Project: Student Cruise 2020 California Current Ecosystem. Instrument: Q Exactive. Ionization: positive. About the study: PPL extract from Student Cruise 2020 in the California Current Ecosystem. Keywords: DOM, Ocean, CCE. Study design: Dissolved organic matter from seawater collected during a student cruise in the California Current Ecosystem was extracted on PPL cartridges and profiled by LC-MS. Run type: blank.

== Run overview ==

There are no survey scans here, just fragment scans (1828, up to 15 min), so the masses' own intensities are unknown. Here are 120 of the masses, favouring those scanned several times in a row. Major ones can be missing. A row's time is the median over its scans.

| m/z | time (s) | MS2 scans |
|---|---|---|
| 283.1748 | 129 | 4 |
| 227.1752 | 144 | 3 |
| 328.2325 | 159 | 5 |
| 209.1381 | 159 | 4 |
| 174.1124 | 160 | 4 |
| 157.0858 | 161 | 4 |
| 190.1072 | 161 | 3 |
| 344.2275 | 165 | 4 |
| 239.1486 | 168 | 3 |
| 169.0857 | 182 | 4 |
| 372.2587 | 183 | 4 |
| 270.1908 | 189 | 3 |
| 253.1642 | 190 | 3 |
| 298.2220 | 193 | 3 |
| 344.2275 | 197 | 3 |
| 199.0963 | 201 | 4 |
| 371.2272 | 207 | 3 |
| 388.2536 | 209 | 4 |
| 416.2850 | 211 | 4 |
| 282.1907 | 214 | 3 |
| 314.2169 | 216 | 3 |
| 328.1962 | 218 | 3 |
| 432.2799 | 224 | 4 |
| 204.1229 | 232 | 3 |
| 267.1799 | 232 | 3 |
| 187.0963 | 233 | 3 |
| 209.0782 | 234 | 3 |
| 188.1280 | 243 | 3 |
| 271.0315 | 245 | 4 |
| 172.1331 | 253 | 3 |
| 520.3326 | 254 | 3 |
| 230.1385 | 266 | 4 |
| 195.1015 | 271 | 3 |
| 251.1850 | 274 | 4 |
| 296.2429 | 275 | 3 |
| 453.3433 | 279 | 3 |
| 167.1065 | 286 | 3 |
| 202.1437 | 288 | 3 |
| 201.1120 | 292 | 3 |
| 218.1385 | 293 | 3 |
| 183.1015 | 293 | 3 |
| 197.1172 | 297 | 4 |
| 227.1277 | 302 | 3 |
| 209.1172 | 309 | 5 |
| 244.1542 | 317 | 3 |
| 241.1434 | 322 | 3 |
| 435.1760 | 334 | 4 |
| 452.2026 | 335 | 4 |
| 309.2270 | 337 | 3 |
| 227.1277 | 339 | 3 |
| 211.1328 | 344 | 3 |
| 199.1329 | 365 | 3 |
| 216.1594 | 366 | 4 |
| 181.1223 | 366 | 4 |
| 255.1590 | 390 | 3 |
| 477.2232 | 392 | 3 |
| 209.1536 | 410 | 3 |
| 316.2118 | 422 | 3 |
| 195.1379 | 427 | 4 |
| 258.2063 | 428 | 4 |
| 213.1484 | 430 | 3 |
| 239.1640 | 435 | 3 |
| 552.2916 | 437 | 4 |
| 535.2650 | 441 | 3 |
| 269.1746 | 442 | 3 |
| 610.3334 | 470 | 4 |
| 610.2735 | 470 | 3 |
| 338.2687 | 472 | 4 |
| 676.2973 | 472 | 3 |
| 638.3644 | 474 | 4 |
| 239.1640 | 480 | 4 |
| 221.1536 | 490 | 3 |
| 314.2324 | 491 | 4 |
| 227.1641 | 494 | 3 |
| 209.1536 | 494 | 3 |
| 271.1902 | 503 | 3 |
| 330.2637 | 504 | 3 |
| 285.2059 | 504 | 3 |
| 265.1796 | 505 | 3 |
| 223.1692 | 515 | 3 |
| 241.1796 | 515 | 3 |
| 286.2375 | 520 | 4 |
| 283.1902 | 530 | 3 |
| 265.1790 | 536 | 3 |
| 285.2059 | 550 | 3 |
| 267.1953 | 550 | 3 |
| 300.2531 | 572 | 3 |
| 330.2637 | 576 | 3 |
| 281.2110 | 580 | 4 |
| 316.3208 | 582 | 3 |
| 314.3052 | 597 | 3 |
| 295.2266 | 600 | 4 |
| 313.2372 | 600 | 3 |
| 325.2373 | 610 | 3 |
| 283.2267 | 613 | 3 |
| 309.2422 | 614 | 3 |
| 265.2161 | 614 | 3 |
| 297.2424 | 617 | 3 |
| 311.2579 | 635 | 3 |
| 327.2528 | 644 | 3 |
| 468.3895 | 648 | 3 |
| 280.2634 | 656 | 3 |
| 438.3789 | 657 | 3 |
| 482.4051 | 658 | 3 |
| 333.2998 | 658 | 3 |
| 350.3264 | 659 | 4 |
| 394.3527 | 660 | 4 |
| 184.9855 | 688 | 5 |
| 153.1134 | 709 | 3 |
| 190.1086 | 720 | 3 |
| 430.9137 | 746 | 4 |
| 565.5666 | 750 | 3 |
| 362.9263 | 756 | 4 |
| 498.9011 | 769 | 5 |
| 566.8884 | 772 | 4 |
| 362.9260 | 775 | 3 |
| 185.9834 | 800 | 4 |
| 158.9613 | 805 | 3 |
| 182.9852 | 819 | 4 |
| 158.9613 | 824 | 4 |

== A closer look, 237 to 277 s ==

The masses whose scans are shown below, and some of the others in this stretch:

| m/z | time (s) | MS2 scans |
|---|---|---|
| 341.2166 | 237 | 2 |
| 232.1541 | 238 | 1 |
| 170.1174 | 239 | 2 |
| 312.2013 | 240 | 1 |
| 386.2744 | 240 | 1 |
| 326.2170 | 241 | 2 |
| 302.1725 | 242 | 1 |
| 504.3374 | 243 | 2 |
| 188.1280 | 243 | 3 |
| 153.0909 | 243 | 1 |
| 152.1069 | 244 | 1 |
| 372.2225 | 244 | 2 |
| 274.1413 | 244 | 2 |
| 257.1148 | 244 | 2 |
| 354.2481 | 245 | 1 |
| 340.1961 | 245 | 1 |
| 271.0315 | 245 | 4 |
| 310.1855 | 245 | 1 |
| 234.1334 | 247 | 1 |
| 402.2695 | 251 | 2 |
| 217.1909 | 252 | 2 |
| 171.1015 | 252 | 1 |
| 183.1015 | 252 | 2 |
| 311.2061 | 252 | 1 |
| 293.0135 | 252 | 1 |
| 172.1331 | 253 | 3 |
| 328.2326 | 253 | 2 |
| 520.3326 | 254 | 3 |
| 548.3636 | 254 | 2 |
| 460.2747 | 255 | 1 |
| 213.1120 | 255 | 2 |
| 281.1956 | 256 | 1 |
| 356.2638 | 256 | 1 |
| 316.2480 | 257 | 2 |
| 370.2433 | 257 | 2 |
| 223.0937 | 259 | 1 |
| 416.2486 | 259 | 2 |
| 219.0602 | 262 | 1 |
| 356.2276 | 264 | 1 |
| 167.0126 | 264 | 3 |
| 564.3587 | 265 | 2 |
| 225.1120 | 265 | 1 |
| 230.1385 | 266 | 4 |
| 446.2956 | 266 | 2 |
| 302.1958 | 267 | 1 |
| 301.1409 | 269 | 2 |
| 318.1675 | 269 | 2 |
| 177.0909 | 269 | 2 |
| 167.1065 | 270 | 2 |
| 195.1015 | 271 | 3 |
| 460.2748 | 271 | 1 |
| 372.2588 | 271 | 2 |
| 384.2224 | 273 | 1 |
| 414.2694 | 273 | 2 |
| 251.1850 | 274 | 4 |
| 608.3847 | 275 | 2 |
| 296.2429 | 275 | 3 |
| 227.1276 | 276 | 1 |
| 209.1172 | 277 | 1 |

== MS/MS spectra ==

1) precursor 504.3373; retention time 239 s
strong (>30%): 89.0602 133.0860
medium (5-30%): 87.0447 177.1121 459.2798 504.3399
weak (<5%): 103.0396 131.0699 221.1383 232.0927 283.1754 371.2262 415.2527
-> [M+NH4]+ of C22H46O11; best candidate, uncertain: CCOCCOCCOCCOCCOCCOCCOCCOCCOCCOCCO. Estimated probability 0.64. Class: Organooxygen compounds.
Peak assignments: 504.3399 = C22H50NO11+ (precursor); 283.1754 = C12H27O7+; 221.1383 = C10H21O5+; 177.1121 = C8H17O4+; 133.0860 = C6H13O3+; 89.0602 = C4H9O2+; 87.0447 = C4H7O2+
Candidates for C22H46O11 [M+NH4]+, with the chance of each: 0.64 CCOCCOCCOCCOCCOCCOCCOCCOCCOCCOCCO; 0.03 OCCOCCOCCOCCOCCCCOCCOCCOCCOCCOCCO; 0.33 other

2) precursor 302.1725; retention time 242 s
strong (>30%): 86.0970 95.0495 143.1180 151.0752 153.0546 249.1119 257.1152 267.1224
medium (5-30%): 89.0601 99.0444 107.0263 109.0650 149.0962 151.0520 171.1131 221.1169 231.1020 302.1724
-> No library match. No formula scored well. Mass differences fit C2H7N to 257.1152. Fragments with one fitting formula: 171.1131 C8H15N2O2+, 153.0546 C8H9O3+, 149.0962 C10H13O+, 143.1180 C7H15N2O+, 109.0650 C7H9O+, 99.0444 C5H7O2+, 95.0495 C6H7O+, 89.0601 C4H9O2+, 86.0970 C5H12N+.

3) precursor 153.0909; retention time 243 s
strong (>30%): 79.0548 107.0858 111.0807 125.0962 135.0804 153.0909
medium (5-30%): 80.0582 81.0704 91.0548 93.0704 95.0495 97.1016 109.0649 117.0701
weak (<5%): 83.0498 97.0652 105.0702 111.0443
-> Composition C9H13O2+; not identified further. Possibly formed in the source. Estimated probability 1.00.
Peak assignments: 153.0909 = C9H13O2+ (precursor); 135.0804 = C9H11O+ loss of H2O; 125.0962 = C8H13O+ loss of CO; 117.0701 = C9H9+ loss of 2 H2O; 111.0807 = C7H11O+ loss of C2H2O; 109.0649 = C7H9O+ loss of C2H4O; 107.0858 = C8H11+ loss of CH2O2; 97.1016 = C7H13+ loss of C2O2; 95.0495 = C6H7O+ loss of C3H6O; 93.0704 = C7H9+ loss of C2H4O2; 91.0548 = C7H7+ loss of C2H6O2; 81.0704 = C6H9+ loss of C3H4O2; 79.0548 = C6H7+ loss of C3H6O2

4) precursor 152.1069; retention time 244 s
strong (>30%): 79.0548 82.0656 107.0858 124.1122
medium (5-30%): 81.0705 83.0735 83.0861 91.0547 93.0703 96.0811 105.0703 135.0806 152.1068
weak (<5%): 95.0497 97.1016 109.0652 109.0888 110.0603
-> Composition C9H14NO+; not identified further. Estimated probability 0.99.
Peak assignments: 152.1068 = C9H14NO+ (precursor); 135.0806 = C9H11O+ loss of NH3; 124.1122 = C8H14N+ loss of CO; 109.0652 = C7H9O+ loss of C2H5N; 107.0858 = C8H11+ loss of CH3NO; 105.0703 = C8H9+ loss of CH5NO; 96.0811 = C6H10N+ loss of C3H4O; 93.0703 = C7H9+ loss of C2H5NO; 91.0547 = C7H7+ loss of C2H7NO; 83.0861 = C6H11+ loss of C3H3NO; 82.0656 = C5H8N+ loss of C4H6O; 81.0705 = C6H9+ loss of C3H5NO; 79.0548 = C6H7+ loss of C3H7NO

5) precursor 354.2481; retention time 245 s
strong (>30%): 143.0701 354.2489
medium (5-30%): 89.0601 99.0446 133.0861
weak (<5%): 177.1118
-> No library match. No formula scored well. Fragments with one fitting formula: 133.0861 C6H13O3+, 99.0446 C5H7O2+, 89.0601 C4H9O2+.

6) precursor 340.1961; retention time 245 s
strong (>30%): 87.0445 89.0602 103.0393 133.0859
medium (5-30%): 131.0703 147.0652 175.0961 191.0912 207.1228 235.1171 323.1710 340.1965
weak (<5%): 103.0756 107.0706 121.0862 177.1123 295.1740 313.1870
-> [M+NH4]+ of C14H26O8; best candidate, uncertain: 1,4,7,10,13,16,19-heptaoxacyclohenicosan-2-one, O=C1COCCOCCOCCOCCOCCOCCO1. Estimated probability 0.64.
Peak assignments: 340.1965 = C14H30NO8+ (precursor); 323.1710 = C14H27O8+ loss of NH3; 207.1228 = C9H19O5+ loss of C5H11NO3; 191.0912 = C8H15O5+ loss of C6H15NO3; 177.1123 = C8H17O4+ loss of C6H13NO4; 175.0961 = C8H15O4+ loss of C6H15NO4; 147.0652 = C6H11O4+ loss of C8H19NO4; 133.0859 = C6H13O3+; 131.0703 = C6H11O3+; 103.0756 = C5H11O2+; 103.0393 = C4H7O3+; 89.0602 = C4H9O2+; 87.0445 = C4H7O2+
Candidates for C14H26O8 [M+NH4]+, with the chance of each: 0.64 1,4,7,10,13,16,19-heptaoxacyclohenicosan-2-one, O=C1COCCOCCOCCOCCOCCOCCO1; 0.36 other

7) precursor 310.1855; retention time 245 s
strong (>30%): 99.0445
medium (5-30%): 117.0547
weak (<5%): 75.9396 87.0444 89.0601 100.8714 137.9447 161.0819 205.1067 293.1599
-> Best ion formula, uncertain: C13H28NO7+. Another ion of the same compound would help confirm this. Estimated probability 0.68.
Peak assignments: 117.0547 = C5H9O3+ loss of C8H19NO4; 99.0445 = C5H7O2+; 87.0444 = C4H7O2+

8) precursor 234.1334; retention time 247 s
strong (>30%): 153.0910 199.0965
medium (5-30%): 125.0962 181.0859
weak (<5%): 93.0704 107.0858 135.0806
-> Likely formula C10H16O5 ([M+NH4]+, ion C10H20NO5+). Estimated probability 0.99.
Peak assignments: 199.0965 = C10H15O4+ loss of H2O + NH3; 181.0859 = C10H13O3+ loss of 2 H2O + NH3; 153.0910 = C9H13O2+; 125.0962 = C8H13O+ loss of C2H7NO4

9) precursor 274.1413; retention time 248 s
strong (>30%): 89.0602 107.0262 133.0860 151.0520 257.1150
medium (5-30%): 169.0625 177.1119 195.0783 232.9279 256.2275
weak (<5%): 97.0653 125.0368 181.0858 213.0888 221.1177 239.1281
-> [M+NH4]+ of C10H21ClO5, probably 2-[2-[2-[2-(2-chloroethoxy)ethoxy]ethoxy]ethoxy]ethanol, OCCOCCOCCOCCOCCCl. Estimated probability 0.71. Class: Organooxygen compounds.
Peak assignments: 257.1150 = C10H22ClO5+ loss of NH3; 195.0783 = C8H16ClO3+ (*CCOCCOCCOCCCl); 177.1119 = C8H17O4+ (*CCOCCOCCOCCO); 169.0625 = C6H14ClO3+ (*OCCOCCOCCCl); 133.0860 = C6H13O3+ (*CCOCCOCCO); 107.0262 = C4H8ClO+ (*CCOCCCl); 89.0602 = C4H9O2+ (*CCOCCO)
Candidates for C10H21ClO5 [M+NH4]+, with the chance of each: 0.71 2-[2-[2-[2-(2-chloroethoxy)ethoxy]ethoxy]ethoxy]ethanol, OCCOCCOCCOCCOCCCl; 0.29 other

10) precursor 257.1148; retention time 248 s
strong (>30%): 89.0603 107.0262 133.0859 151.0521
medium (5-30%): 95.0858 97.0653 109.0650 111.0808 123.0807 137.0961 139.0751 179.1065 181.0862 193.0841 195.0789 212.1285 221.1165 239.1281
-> Appears at about the same time as scan 9, and together they fit one molecule, C10H21ClO5, as [M+NH4]+ there and [M+H]+ here. [M+H]+ of C10H21ClO5; best candidate, uncertain: 2-[2-[2-[2-(2-chloroethoxy)ethoxy]ethoxy]ethoxy]ethanol, OCCOCCOCCOCCOCCCl. Estimated probability 0.61. Class: Organooxygen compounds.
Peak assignments: 195.0789 = C8H16ClO3+ loss of C2H6O2; 151.0521 = C6H12ClO2+ loss of C4H10O3; 139.0751 = C8H11O2+; 137.0961 = C9H13O+; 133.0859 = C6H13O3+ loss of C4H9ClO2; 123.0807 = C8H11O+; 111.0808 = C7H11O+; 109.0650 = C7H9O+; 107.0262 = C4H8ClO+ loss of C6H14O4; 97.0653 = C6H9O+; 95.0858 = C7H11+; 89.0603 = C4H9O2+ loss of C6H13ClO3
Candidates for C10H21ClO5 [M+H]+, with the chance of each: 0.61 2-[2-[2-[2-(2-chloroethoxy)ethoxy]ethoxy]ethoxy]ethanol, OCCOCCOCCOCCOCCCl; 0.39 other

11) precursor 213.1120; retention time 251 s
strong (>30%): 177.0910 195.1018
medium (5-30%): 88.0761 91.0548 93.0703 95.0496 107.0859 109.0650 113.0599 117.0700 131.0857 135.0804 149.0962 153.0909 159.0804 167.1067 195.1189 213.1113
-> Likely formula C11H16O4 ([M+H]+, ion C11H17O4+). Estimated probability 0.79.
Peak assignments: 213.1113 = C11H17O4+ (precursor); 195.1018 = C11H15O3+ loss of H2O; 177.0910 = C11H13O2+ loss of 2 H2O; 167.1067 = C10H15O2+ loss of CH2O2; 159.0804 = C11H11O+ loss of 3 H2O; 153.0909 = C9H13O2+ loss of C2H4O2; 149.0962 = C10H13O+ loss of CH2O2 + H2O; 135.0804 = C9H11O+ loss of C2H6O3; 131.0857 = C10H11+; 117.0700 = C9H9+; 113.0599 = C6H9O2+ loss of C5H8O2; 109.0650 = C7H9O+ loss of C4H8O3; 107.0859 = C8H11+ loss of C3H6O4; 95.0496 = C6H7O+ loss of C5H10O3; 93.0703 = C7H9+ loss of C4H8O4; 91.0548 = C7H7+ loss of C4H10O4
Candidates for C11H16O4 [M+H]+, with the chance of each: 0.27 1-(2-methyl-5-oxooxolan-2-yl)hexane-2,5-dione, CC(=O)CCC(=O)CC1(C)CCC(=O)O1; 0.04 4-[(2-methyl-5-oxooxolan-2-yl)methyl]pent-4-enoic acid, C=C(CCC(=O)O)CC1(C)CCC(=O)O1; 0.69 other

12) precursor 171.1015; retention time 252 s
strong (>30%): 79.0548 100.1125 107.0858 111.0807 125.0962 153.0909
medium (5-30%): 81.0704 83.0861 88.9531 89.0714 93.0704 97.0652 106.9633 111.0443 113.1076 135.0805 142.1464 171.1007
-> Likely formula C9H14O3 ([M+H]+, ion C9H15O3+). Estimated probability 0.84. Class: Lactones.
Peak assignments: 171.1007 = C9H15O3+ (precursor); 153.0909 = C9H13O2+ loss of H2O; 135.0805 = C9H11O+ loss of 2 H2O; 125.0962 = C8H13O+ loss of CH2O2; 111.0807 = C7H11O+ loss of C2H4O2; 111.0443 = C6H7O2+ loss of C3H8O; 107.0858 = C8H11+ loss of CH2O2 + H2O; 97.0652 = C6H9O+ loss of C3H6O2; 93.0704 = C7H9+ loss of C2H6O3; 83.0861 = C6H11+ loss of C3H4O3; 81.0704 = C6H9+ loss of C3H6O3; 79.0548 = C6H7+ loss of C3H8O3

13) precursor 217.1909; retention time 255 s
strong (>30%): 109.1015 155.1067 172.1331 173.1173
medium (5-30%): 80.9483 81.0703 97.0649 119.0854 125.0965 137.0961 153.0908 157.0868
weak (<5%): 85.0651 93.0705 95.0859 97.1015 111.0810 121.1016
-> Possibly a dimer of the ion at 109.1015. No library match. No formula scored well. Mass differences fit C2H7N to 172.1331. Fragments with one fitting formula: 172.1331 C9H18NO2+.

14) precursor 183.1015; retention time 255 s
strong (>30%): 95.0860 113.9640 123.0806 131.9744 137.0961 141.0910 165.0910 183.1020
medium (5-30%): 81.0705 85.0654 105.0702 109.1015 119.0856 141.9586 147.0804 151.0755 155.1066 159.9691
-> Composition C10H15O3+; not identified further. Estimated probability 1.00.
Peak assignments: 183.1020 = C10H15O3+ (precursor); 165.0910 = C10H13O2+ loss of H2O; 155.1066 = C9H15O2+ loss of CO; 151.0755 = C9H11O2+ loss of CH4O; 147.0804 = C10H11O+ loss of 2 H2O; 141.0910 = C8H13O2+ loss of C2H2O; 137.0961 = C9H13O+ loss of CH2O2; 123.0806 = C8H11O+ loss of C2H4O2; 119.0856 = C9H11+ loss of CH2O2 + H2O; 109.1015 = C8H13+ loss of C2H2O3; 105.0702 = C8H9+ loss of C2H6O3; 95.0860 = C7H11+ loss of C3H4O3; 85.0654 = C5H9O+ loss of C5H6O2; 81.0705 = C6H9+ loss of C4H6O3

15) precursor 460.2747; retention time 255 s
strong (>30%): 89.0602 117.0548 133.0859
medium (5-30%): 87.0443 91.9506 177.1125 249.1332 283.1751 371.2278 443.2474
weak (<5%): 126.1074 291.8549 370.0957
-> [M+NH4]+ of C19H38O11, probably COC(=O)COCCOCCOCCOCCOCCOCCOCCOCCO. Estimated probability 0.72. Class: Carboxylic acids and derivatives.
Peak assignments: 371.2278 = C16H35O9+ loss of C3H7NO2; 283.1751 = C12H27O7+ loss of C7H15NO4; 249.1332 = C11H21O6+; 177.1125 = C8H17O4+ (*CCOCCOCCOCCO); 133.0859 = C6H13O3+ (*CCOCCOCCO); 117.0548 = C5H9O3+; 89.0602 = C4H9O2+ (*CCOCCO); 87.0443 = C4H7O2+
Candidates for C19H38O11 [M+NH4]+, with the chance of each: 0.72 COC(=O)COCCOCCOCCOCCOCCOCCOCCOCCO; 0.05 O=C(O)CCOCCOCCOCCOCCOCCOCCOCCOCCO; 0.23 other

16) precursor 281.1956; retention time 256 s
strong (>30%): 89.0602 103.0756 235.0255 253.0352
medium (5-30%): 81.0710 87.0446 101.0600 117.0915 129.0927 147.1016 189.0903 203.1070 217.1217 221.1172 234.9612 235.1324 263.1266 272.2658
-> Best ion formula, uncertain: C13H29O6+. This spectrum alone may not be enough to confirm it.

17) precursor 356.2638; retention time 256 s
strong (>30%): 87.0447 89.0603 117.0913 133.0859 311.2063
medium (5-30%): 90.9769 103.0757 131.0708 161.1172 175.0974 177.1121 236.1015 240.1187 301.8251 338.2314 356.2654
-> Likely formula C16H34O7 ([M+NH4]+, ion C16H38NO7+). Estimated probability 0.77. Class: Organooxygen compounds.
Peak assignments: 356.2654 = C16H38NO7+ (precursor); 311.2063 = C14H31O7+ loss of C2H7N; 177.1121 = C8H17O4+; 175.0974 = C8H15O4+; 161.1172 = C8H17O3+; 133.0859 = C6H13O3+; 131.0708 = C6H11O3+; 117.0913 = C6H13O2+; 103.0757 = C5H11O2+; 89.0603 = C4H9O2+; 87.0447 = C4H7O2+

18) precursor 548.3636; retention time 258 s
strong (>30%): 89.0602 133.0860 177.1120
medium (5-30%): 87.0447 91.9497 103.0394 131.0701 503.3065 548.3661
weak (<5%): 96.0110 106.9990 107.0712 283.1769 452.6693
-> Likely formula C24H50O12 ([M+NH4]+, ion C24H54NO12+). Estimated probability 0.93. Class: Organooxygen compounds.
Peak assignments: 548.3661 = C24H54NO12+ (precursor); 503.3065 = C22H47O12+ loss of C2H7N; 177.1120 = C8H17O4+; 133.0860 = C6H13O3+; 131.0701 = C6H11O3+; 103.0394 = C4H7O3+; 89.0602 = C4H9O2+; 87.0447 = C4H7O2+
Candidates for C24H50O12 [M+NH4]+, with the chance of each: 0.13 CCOCCOCCOCCOCCOCCOCCOCCOCCOCCOCCOCCO (in silico); 0.87 other

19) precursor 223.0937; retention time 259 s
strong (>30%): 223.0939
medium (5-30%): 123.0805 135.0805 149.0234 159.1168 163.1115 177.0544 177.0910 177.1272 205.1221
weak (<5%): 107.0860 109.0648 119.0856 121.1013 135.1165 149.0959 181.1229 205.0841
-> Best ion formula, uncertain: C10H16NaO4+.

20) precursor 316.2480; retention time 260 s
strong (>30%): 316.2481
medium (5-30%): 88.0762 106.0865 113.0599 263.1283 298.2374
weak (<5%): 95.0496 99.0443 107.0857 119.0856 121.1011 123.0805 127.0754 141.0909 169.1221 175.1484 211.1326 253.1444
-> Composition C17H34NO4+; not identified further. Estimated probability 0.98.
Peak assignments: 316.2481 = C17H34NO4+ (precursor); 169.1221 = C10H17O2+ loss of C7H17NO2; 141.0909 = C8H13O2+ loss of C9H21NO2; 127.0754 = C7H11O2+ loss of C10H23NO2; 123.0805 = C8H11O+; 119.0856 = C9H11+; 113.0599 = C6H9O2+; 107.0857 = C8H11+; 106.0865 = C4H12NO2+; 99.0443 = C5H7O2+; 95.0496 = C6H7O+; 88.0762 = C4H10NO+

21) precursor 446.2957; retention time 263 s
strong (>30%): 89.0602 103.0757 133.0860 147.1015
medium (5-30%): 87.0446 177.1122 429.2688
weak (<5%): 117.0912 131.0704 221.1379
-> Likely formula C19H40O10 ([M+NH4]+, ion C19H44NO10+). Estimated probability 0.99. Class: Organooxygen compounds.
Peak assignments: 177.1122 = C8H17O4+; 147.1015 = C7H15O3+; 133.0860 = C6H13O3+; 103.0757 = C5H11O2+; 89.0602 = C4H9O2+; 87.0446 = C4H7O2+
Candidates for C19H40O10 [M+NH4]+, with the chance of each: 0.50 nonaethylene glycol monomethyl ether, COCCOCCOCCOCCOCCOCCOCCOCCOCCO; 0.50 other

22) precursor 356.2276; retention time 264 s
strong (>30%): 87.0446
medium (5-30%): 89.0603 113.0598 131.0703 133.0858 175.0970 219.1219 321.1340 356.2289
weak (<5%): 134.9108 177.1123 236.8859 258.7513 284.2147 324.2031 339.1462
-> Likely formula C15H30O8 ([M+NH4]+, ion C15H34NO8+). Estimated probability 0.79.
Peak assignments: 356.2289 = C15H34NO8+ (precursor); 324.2031 = C14H30NO7+ loss of CH4O; 175.0970 = C8H15O4+; 133.0858 = C6H13O3+; 131.0703 = C6H11O3+; 113.0598 = C6H9O2+; 89.0603 = C4H9O2+; 87.0446 = C4H7O2+

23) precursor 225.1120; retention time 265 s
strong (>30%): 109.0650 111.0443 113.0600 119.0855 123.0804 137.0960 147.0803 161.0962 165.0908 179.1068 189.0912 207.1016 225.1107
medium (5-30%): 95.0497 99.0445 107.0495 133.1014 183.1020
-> Composition C12H17O4+; not identified further. Estimated probability 1.00.
Peak assignments: 225.1107 = C12H17O4+ (precursor); 207.1016 = C12H15O3+ loss of H2O; 189.0912 = C12H13O2+ loss of 2 H2O; 183.1020 = C10H15O3+ loss of C2H2O; 179.1068 = C11H15O2+ loss of CH2O2; 165.0908 = C10H13O2+ loss of C2H4O2; 161.0962 = C11H13O+ loss of CH2O2 + H2O; 147.0803 = C10H11O+ loss of C2H6O3; 137.0960 = C9H13O+ loss of C3H4O3; 133.1014 = C10H13+ loss of C2H4O4; 123.0804 = C8H11O+ loss of C4H6O3; 119.0855 = C9H11+ loss of C3H6O4; 113.0600 = C6H9O2+ loss of C6H8O2; 111.0443 = C6H7O2+ loss of C6H10O2; 109.0650 = C7H9O+ loss of C5H8O3; 107.0495 = C7H7O+ loss of C5H10O3; 99.0445 = C5H7O2+ loss of C7H10O2; 95.0497 = C6H7O+ loss of C6H10O3

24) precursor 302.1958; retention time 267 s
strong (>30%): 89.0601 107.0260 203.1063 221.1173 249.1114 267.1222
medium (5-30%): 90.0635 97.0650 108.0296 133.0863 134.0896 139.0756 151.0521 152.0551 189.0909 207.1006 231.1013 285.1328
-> Best ion formula, uncertain: C15H28NO5+. This spectrum alone may not be enough to confirm it. Estimated probability 0.54.
Peak assignments: 221.1173 = C13H17O3+; 203.1063 = C13H15O2+; 189.0909 = C12H13O2+; 152.0551 = C4H10NO5+ loss of C11H18; 139.0756 = C8H11O2+ loss of C7H17NO3; 133.0863 = C6H13O3+ loss of C9H15NO2; 97.0650 = C6H9O+; 89.0601 = C4H9O2+

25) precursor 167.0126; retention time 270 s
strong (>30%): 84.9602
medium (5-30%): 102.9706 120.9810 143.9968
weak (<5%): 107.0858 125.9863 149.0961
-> Likely inorganic or metal-containing ion. Estimated probability 0.80.

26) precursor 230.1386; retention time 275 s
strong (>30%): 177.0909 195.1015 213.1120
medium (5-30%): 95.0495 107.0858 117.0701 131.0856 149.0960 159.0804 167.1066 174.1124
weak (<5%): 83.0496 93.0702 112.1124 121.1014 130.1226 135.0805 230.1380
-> Likely formula C11H16O4 ([M+NH4]+, ion C11H20NO4+). Estimated probability 0.97.
Peak assignments: 230.1380 = C11H20NO4+ (precursor); 213.1120 = C11H17O4+ loss of NH3; 195.1015 = C11H15O3+ loss of H2O + NH3; 177.0909 = C11H13O2+ loss of 2 H2O + NH3; 174.1124 = C8H16NO3+ loss of C3H4O; 167.1066 = C10H15O2+ loss of CH5NO2; 159.0804 = C11H11O+; 149.0960 = C10H13O+; 131.0856 = C10H11+; 117.0701 = C9H9+; 107.0858 = C8H11+ loss of C3H9NO4; 95.0495 = C6H7O+ loss of C5H13NO3

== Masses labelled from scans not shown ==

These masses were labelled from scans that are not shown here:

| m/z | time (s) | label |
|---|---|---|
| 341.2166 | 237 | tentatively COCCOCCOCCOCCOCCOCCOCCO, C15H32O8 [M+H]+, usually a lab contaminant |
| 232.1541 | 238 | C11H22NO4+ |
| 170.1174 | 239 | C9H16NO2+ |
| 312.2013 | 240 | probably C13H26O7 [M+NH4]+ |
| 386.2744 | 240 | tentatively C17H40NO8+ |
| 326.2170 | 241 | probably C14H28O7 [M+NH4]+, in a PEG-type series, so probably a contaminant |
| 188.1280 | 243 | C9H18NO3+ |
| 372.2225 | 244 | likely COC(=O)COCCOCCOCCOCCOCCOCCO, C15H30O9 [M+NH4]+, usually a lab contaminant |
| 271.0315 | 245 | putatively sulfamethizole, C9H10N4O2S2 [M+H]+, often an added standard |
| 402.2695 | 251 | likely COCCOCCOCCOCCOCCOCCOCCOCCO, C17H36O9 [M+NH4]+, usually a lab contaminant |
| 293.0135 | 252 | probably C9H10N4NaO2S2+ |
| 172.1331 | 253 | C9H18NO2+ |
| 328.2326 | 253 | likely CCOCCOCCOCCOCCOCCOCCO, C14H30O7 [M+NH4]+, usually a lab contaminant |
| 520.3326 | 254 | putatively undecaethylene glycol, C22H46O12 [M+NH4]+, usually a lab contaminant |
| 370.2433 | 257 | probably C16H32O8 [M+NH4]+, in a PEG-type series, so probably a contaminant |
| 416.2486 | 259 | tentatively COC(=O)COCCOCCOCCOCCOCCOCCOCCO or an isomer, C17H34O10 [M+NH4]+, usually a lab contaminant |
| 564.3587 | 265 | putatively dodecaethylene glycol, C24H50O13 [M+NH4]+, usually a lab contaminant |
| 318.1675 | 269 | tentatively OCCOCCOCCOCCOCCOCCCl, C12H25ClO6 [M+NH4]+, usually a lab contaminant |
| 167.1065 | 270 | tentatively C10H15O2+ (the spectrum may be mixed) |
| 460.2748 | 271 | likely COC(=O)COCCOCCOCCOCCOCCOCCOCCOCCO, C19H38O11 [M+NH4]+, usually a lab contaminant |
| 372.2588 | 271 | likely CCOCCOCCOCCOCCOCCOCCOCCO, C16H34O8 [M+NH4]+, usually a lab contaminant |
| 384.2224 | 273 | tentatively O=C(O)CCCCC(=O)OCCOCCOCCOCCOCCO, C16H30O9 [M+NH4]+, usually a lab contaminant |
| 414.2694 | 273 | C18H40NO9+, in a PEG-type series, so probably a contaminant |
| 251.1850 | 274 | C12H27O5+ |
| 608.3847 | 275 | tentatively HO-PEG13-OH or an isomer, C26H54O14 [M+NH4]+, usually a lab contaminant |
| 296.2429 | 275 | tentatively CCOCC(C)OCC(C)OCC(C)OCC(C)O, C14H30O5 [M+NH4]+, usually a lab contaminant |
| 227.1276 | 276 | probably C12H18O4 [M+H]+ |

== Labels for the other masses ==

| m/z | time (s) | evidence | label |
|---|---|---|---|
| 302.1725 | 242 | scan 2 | no label |
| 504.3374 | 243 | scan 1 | tentatively CCOCCOCCOCCOCCOCCOCCOCCOCCOCCOCCO, C22H46O11 [M+NH4]+, usually a lab contaminant |
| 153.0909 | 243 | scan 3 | C9H13O2+ |
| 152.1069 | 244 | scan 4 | C9H14NO+ |
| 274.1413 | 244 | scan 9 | likely 2-[2-[2-[2-(2-chloroethoxy)ethoxy]ethoxy]ethoxy]ethanol, C10H21ClO5 [M+NH4]+, usually a lab contaminant |
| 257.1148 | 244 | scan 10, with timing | probably [M+H]+ of the molecule that gives 274.1413 (C10H21ClO5), usually a lab contaminant |
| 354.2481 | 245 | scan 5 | no label |
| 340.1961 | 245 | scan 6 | tentatively 1,4,7,10,13,16,19-heptaoxacyclohenicosan-2-one, C14H26O8 [M+NH4]+, usually a lab contaminant |
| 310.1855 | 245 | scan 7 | tentatively C13H28NO7+ |
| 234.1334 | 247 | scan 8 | probably C10H16O5 [M+NH4]+ |
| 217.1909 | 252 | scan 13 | no label |
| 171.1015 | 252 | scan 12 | probably C9H14O3 [M+H]+ |
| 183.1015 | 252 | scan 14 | C10H15O3+ |
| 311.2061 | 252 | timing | probably [M+H]+ of the molecule that gives 328.2326 (likely CCOCCOCCOCCOCCOCCOCCO), usually a lab contaminant |
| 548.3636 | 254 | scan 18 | probably C24H50O12 [M+NH4]+, in a PEG-type series, so probably a contaminant |
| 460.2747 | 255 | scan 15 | likely COC(=O)COCCOCCOCCOCCOCCOCCOCCOCCO, C19H38O11 [M+NH4]+, usually a lab contaminant |
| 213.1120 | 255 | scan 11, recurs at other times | probably C11H16O4 [M+H]+ (perhaps background, or a peak's tail) |
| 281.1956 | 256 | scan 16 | tentatively C13H29O6+ |
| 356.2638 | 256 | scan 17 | probably C16H34O7 [M+NH4]+ |
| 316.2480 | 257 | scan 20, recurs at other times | C17H34NO4+ (perhaps background, or a peak's tail) |
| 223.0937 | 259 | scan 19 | tentatively C10H16NaO4+ |
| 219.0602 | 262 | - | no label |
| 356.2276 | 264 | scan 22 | probably C15H30O8 [M+NH4]+ |
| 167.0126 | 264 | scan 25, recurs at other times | probably an inorganic or metal-containing ion (perhaps background, or a peak's tail) |
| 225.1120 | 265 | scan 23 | C12H17O4+ |
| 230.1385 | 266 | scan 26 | probably C11H16O4 [M+NH4]+ |
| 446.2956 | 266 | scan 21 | probably C19H40O10 [M+NH4]+, in a PEG-type series, so probably a contaminant |
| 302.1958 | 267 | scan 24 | tentatively C15H28NO5+ |
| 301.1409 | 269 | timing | probably [M+H]+ of the molecule that gives 318.1675 (tentatively OCCOCCOCCOCCOCCOCCCl), usually a lab contaminant |
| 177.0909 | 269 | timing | probably [M+H-2H2O]+ of the molecule that gives 230.1385 (C11H16O4) |
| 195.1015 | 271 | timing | probably [M+H-H2O]+ of the molecule that gives 230.1385 (C11H16O4) |
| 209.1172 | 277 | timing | probably [M+H-H2O]+ of the molecule that gives 227.1276 (C12H18O4) |

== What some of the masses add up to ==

- At 244 s, 2 masses probably come from one molecule, likely 2-[2-[2-[2-(2-chloroethoxy)ethoxy]ethoxy]ethoxy]ethanol (C10H21ClO5), usually a lab contaminant: 274.1413 [M+NH4]+ and 257.1148 [M+H]+.
- At 253 s, 2 masses probably come from one molecule, likely CCOCCOCCOCCOCCOCCOCCO (C14H30O7), usually a lab contaminant: 328.2326 [M+NH4]+ and 311.2061 [M+H]+.
- At 266 s, 3 masses probably come from one molecule, C11H16O4: 230.1385 [M+NH4]+, 195.1015 [M+H-H2O]+ and 177.0909 [M+H-2H2O]+.
- At 269 s, 2 masses probably come from one molecule, tentatively OCCOCCOCCOCCOCCOCCCl (C12H25ClO6), usually a lab contaminant: 318.1675 [M+NH4]+ and 301.1409 [M+H]+.
- At 276 s, 2 masses probably come from one molecule, C12H18O4: 227.1276 [M+H]+ and 209.1172 [M+H-H2O]+.